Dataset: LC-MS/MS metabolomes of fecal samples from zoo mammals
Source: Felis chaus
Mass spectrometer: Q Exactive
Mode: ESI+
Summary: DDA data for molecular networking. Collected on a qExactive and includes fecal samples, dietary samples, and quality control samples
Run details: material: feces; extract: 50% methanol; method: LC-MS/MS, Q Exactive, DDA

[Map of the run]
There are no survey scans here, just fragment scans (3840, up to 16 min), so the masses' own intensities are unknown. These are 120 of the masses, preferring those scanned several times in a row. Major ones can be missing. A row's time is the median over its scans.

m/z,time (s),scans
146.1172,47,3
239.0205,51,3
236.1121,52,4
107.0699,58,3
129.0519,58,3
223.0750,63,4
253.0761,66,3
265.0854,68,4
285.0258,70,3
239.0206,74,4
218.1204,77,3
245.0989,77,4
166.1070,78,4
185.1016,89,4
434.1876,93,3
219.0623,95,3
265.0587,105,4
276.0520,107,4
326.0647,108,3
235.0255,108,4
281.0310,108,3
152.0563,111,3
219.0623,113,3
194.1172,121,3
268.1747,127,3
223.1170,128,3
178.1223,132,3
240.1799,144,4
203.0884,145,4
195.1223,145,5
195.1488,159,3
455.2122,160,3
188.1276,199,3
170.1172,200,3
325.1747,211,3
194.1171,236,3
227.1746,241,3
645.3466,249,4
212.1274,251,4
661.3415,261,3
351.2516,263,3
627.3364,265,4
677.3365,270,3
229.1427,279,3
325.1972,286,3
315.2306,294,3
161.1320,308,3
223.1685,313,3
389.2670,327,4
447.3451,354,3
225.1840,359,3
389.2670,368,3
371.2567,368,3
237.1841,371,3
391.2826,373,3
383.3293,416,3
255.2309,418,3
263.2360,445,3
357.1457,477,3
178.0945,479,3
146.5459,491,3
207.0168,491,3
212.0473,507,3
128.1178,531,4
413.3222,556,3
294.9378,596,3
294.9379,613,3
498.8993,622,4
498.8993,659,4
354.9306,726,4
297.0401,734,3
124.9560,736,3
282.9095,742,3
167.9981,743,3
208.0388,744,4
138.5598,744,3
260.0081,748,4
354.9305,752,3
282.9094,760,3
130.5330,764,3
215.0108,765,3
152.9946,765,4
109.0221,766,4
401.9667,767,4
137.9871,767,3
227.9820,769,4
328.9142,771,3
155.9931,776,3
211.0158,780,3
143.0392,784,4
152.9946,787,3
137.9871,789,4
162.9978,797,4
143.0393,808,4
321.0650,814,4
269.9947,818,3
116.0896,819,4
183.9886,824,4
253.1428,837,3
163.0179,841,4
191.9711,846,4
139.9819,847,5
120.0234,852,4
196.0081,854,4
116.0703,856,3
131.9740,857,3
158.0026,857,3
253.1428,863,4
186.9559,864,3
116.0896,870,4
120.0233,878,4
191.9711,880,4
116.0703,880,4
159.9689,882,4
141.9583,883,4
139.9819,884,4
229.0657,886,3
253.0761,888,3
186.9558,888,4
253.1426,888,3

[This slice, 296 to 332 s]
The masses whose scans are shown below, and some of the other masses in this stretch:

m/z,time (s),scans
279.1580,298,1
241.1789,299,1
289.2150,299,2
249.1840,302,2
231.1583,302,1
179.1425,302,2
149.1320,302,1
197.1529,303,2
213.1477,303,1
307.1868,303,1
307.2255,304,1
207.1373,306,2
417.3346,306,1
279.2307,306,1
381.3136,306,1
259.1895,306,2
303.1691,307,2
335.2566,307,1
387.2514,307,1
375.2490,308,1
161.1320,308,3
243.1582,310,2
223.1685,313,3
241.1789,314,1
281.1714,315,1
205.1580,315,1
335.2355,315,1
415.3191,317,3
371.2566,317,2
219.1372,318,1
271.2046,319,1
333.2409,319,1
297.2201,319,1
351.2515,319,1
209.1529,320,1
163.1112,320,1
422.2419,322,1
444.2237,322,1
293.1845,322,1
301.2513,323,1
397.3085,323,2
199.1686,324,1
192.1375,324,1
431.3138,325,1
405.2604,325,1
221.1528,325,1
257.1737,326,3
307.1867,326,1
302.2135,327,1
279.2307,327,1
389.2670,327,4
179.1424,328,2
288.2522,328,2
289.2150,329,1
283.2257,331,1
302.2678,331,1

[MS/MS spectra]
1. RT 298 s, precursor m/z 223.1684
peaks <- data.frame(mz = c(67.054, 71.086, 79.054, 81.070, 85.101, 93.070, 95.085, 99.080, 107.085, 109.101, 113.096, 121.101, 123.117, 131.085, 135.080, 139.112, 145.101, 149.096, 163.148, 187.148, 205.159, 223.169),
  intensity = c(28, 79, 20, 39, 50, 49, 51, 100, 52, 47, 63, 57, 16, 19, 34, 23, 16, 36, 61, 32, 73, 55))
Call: The ion is C14H23O2+. Confidence 0.99.

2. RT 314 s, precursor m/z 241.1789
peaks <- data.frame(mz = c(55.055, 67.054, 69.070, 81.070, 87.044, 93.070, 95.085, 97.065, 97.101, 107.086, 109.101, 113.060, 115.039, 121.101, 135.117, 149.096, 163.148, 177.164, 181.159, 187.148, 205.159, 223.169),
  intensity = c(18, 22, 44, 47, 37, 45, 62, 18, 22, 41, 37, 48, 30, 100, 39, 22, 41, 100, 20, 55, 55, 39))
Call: Assigned ions: 177.164 C13H21+, 121.101 C9H13+, 95.085 C7H11+. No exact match. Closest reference: 2-(7-hydroxy-6-methyloctyl)-2H-furan-5-one, CC(O)C(C)CCCCCC1C=CC(=O)O1 ([M+H]+ 227.1642), shifted by +14.0157 (+CH2). Likely C14H24O3, observed as [M+H]+. Probably one more CH2 (methylated form or homolog); the site is not known. The formula is firmer than the structure.

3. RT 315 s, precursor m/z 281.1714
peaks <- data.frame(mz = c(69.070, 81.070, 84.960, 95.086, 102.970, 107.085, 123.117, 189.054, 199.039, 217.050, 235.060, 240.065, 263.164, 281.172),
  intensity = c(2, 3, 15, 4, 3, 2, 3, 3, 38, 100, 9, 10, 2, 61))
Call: The ion is C14H26NaO4+. This ion alone may not settle the call. Much of the strong signal is not assigned to this ion.

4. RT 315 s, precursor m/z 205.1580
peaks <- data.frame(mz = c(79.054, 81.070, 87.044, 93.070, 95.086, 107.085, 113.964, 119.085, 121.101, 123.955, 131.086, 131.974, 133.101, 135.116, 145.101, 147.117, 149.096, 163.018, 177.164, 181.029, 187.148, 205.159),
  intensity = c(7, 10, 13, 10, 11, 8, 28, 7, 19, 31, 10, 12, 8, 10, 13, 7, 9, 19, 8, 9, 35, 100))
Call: Appears at about the same time as scan 2, and the two masses fit one molecule, C14H24O3, as [M+H]+ there and [M+H-2H2O]+ here. That would make the ion C14H21O+.

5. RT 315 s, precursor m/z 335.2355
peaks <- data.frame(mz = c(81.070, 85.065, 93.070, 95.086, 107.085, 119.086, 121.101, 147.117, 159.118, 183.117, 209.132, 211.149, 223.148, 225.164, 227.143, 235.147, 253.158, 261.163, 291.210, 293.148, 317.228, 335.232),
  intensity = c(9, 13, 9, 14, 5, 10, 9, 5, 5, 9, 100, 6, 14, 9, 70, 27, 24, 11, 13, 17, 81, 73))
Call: Small ions: 121.101 C9H13+, 119.086 C9H11+, 95.086 C7H11+, 85.065 C5H9O+, 81.070 C6H9+.

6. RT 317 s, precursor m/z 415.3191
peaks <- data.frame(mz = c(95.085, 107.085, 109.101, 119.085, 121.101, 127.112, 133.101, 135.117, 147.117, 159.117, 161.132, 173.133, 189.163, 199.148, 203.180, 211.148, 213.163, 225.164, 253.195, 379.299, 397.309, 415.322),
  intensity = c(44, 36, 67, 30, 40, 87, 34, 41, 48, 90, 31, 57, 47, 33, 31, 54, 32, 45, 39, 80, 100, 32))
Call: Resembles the [M+H]+ spectrum of 9-acetyl-17-hydroxy-10,14-dimethyl-20-oxahexacyclo[11.9.0.0<2,10>.0<4,9>.0<14, 19>.0<19,21>]docosane (CC(=O)C12CCCCC1CC1C3CC4OC45CC(O)CCC5(C)C3CCC12C, m/z 387.2894); the precursor differs by +C2H4. Formula C27H42O3, [M+H]+. The link is tentative.

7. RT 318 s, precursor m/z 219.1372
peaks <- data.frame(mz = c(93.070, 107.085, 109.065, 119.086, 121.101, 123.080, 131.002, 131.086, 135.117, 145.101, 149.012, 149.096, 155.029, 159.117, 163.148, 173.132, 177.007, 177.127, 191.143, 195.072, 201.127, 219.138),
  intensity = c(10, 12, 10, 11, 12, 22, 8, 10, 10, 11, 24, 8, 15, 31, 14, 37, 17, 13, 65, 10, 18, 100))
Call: The ion is C14H19O2+. Confidence 1.00.

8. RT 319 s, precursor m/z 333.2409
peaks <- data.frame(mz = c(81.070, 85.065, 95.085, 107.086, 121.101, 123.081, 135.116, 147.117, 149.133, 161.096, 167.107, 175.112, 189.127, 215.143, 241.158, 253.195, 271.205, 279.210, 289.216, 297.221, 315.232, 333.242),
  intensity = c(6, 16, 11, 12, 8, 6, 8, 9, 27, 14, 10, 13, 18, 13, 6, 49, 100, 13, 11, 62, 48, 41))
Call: Ion C21H33O3+, likely [M+H]+ of C21H32O3; structure open. Confidence 0.72.
Candidates, with the chance of each: Alfaxalone, CC(=O)C1CCC2C3CCC4CC(O)CCC4(C)C3C(=O)CC12C as [M+H]+ (0.13); Pregnanetriolone, CC(O)C1(O)CCC2C3CCC4CC(O)CCC4(C)C3C(=O)CC21C as [M+H-H2O]+ (0.13); CC1OC2C(=O)C3C(CCC4CC(O)CCC43C)C3CCC1C23C as [M+H]+ (0.09); CC(=O)C1CCC2C3CCC4CCC(O)CC4(C)C3C(=O)CC12C as [M+H]+ (0.04); something else (0.61)

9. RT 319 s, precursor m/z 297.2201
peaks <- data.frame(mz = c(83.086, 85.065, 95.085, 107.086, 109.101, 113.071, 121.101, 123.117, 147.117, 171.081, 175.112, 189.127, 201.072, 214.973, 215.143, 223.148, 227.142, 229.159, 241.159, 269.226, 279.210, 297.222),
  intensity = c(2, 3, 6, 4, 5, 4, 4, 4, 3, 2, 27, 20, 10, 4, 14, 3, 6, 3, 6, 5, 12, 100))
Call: Elutes with scan 8, and the two masses fit one molecule, C21H32O3, as [M+H]+ there and [M+H-2H2O]+ here. That would make the ion C21H29O+.

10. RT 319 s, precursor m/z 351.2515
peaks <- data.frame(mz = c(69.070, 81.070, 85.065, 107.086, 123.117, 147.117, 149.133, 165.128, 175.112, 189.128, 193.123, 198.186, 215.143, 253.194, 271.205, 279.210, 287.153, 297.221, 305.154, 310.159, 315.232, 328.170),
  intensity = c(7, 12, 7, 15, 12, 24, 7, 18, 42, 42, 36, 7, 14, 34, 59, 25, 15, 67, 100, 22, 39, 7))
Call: Assigned ions: 297.221 C21H29O+, 271.205 C19H27O+, 175.112 C12H15O+. The ion is C21H35O4+. Confidence 1.00. Likely class: Steroids and steroid derivatives.

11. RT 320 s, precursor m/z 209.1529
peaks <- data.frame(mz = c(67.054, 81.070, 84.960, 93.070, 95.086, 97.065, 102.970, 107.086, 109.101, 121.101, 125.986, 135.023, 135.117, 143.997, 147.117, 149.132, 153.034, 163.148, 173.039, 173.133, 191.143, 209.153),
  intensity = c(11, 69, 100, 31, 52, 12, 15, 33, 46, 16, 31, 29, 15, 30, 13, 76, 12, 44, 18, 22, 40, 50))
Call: Peaks explained: 149.132 C11H17+, 109.101 C8H13+, 95.086 C7H11+, 81.070 C6H9+. The ion is C13H21O2+. Confidence 1.00.

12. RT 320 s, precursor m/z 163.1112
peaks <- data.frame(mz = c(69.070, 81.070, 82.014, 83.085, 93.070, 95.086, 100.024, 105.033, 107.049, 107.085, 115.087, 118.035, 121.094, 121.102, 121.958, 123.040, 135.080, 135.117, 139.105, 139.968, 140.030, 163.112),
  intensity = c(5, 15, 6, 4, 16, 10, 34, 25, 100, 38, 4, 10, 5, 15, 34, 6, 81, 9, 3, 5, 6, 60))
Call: The ion is C11H15O+. A better scan would help confirm this. Confidence 0.98.

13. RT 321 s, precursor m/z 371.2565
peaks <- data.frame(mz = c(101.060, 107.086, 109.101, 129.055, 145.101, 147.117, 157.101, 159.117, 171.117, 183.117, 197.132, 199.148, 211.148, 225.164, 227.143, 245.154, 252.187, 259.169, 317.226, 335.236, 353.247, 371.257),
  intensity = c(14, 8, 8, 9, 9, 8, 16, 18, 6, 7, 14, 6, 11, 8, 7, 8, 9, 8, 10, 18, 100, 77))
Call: Assigned product ions: 353.247 C24H33O2+, 335.236 C24H31O+, 159.117 C12H15+. The ion is C24H35O3+. Confidence 1.00.

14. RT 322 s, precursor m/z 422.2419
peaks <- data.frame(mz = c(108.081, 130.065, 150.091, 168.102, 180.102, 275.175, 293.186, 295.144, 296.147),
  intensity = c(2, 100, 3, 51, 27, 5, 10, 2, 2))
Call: Ion C25H32N3O3+, likely [M+H]+ of C25H31N3O3; structure open. Confidence 0.90.

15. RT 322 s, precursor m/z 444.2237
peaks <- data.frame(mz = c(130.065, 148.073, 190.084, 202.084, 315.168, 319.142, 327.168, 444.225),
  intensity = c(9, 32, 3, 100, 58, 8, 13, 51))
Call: Elutes with scan 14, and the two masses fit one molecule, C25H31N3O3, as [M+H]+ there and [M+Na]+ here. That would make the ion C25H31N3NaO3+.

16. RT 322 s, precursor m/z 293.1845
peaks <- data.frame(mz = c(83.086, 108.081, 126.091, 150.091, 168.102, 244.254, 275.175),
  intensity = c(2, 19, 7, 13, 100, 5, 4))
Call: Assigned product ions: 168.102 C9H14NO2+, 150.091 C9H12NO+, 126.091 C7H12NO+, 108.081 C7H10N+. The ion is C16H25N2O3+. Confidence 0.98.

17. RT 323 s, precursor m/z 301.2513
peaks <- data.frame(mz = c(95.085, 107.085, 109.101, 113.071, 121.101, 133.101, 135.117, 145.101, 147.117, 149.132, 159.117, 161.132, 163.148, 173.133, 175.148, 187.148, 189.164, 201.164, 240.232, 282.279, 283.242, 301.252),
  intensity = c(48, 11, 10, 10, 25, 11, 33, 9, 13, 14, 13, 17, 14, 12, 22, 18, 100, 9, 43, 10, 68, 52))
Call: Fragment formulas: 283.242 C21H31+, 189.164 C14H21+, 95.085 C7H11+. The ion is C21H33O+. Confidence 1.00.

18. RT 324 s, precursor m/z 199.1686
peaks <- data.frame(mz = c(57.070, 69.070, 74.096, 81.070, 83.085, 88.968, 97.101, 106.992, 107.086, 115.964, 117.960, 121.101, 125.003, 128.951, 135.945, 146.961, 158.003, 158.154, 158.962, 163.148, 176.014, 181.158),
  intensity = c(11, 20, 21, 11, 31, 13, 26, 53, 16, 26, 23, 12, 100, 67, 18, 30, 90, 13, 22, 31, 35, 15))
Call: The ion is C12H23O2+. A better scan would help confirm this. Much of the strong signal is not assigned to this ion.

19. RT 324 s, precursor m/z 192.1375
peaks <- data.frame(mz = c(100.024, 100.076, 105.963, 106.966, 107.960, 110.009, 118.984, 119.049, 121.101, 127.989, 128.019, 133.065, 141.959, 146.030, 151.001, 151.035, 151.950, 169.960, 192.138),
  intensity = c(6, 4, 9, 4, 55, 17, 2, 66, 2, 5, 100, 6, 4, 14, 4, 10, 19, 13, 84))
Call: Peaks explained: 133.065 C9H9O+, 119.049 C8H7O+, 100.076 C5H10NO+. The ion is C12H18NO+. Much of the strong signal is not assigned to this ion.

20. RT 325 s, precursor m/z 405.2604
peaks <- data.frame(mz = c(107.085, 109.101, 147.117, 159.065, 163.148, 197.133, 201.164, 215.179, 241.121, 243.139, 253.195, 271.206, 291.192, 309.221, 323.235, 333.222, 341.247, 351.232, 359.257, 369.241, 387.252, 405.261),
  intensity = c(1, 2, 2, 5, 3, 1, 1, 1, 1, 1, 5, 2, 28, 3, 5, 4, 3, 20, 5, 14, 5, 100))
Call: Mass differences fit H2O to 387.252, 2 H2O to 369.241, CH2O2 to 359.257, CH2O2 + H2O to 341.247. Small ions: 163.148 C12H19+, 159.065 C7H11O4+, 147.117 C11H15+, 109.101 C8H13+.

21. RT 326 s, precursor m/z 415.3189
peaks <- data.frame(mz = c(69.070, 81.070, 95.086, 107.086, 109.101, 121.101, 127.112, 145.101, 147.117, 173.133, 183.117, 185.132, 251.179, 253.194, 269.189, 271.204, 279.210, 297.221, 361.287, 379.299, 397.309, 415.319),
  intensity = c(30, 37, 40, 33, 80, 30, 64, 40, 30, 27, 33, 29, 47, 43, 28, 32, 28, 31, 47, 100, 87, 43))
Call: Fragments: 379.299 C27H39O+, 109.101 C8H13+. The ion is C27H43O3+. Confidence 0.99.

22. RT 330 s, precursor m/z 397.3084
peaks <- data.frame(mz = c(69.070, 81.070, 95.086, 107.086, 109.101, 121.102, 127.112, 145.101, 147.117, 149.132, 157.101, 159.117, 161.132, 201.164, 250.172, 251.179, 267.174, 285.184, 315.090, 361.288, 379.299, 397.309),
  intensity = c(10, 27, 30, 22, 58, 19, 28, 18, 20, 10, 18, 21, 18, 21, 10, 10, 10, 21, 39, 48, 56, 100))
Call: The ion is C27H41O2+. Confidence 0.99.

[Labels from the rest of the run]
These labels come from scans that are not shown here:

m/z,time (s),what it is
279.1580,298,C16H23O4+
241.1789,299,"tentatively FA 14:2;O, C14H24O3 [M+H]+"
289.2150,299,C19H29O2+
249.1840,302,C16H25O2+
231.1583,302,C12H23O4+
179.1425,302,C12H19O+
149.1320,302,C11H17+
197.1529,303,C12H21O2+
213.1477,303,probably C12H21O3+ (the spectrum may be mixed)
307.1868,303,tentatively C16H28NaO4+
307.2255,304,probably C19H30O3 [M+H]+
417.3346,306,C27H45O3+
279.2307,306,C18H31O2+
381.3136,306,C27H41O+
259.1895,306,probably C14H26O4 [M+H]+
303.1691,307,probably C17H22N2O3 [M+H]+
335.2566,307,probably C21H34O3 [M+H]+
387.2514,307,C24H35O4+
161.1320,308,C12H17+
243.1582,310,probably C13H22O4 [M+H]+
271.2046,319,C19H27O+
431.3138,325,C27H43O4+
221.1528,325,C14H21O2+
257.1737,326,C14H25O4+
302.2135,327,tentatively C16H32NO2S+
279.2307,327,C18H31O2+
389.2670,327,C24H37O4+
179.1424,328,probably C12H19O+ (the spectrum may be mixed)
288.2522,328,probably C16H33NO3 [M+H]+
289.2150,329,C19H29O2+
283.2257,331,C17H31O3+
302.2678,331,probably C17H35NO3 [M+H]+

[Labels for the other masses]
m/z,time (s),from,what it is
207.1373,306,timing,probably [M+H-2H2O]+ of the molecule that gives 243.1582 (C13H22O4)
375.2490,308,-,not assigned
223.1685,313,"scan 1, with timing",probably [M+H-H2O]+ of the molecule that gives 241.1789 (C14H24O3)
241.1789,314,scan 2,probably C14H24O3 [M+H]+
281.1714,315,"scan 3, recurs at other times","probably C14H26NaO4+ (the spectrum may be mixed) (perhaps background, or a peak's tail)"
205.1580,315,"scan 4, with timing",probably [M+H-2H2O]+ of the molecule that gives 241.1789 (C14H24O3)
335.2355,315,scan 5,not assigned
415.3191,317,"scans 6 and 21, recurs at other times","probably C27H42O3 [M+H]+ (perhaps background, or a peak's tail)"
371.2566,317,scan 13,C24H35O3+
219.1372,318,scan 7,C14H19O2+
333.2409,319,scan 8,probably C21H32O3 [M+H]+
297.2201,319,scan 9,C21H29O+
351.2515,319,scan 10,C21H35O4+
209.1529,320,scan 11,C13H21O2+
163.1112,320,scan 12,probably C11H15O+
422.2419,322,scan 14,probably C25H31N3O3 [M+H]+
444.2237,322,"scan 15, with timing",probably [M+Na]+ of the molecule that gives 422.2419 (C25H31N3O3)
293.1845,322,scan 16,C16H25N2O3+
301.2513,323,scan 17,C21H33O+
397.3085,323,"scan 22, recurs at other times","C27H41O2+ (perhaps background, or a peak's tail)"
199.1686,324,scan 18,probably C12H23O2+ (the spectrum may be mixed)
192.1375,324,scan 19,probably C12H18NO+ (the spectrum may be mixed)
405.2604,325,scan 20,not assigned
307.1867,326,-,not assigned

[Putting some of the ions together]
- At 310 s, 2 masses probably come from one molecule, C13H22O4: 243.1582 [M+H]+ and 207.1373 [M+H-2H2O]+.
- At 314 s, 3 masses probably come from one molecule, C14H24O3: 241.1789 [M+H]+, 223.1685 [M+H-H2O]+ and 205.1580 [M+H-2H2O]+.
- At 322 s, 2 masses probably come from one molecule, C25H31N3O3: 422.2419 [M+H]+ and 444.2237 [M+Na]+.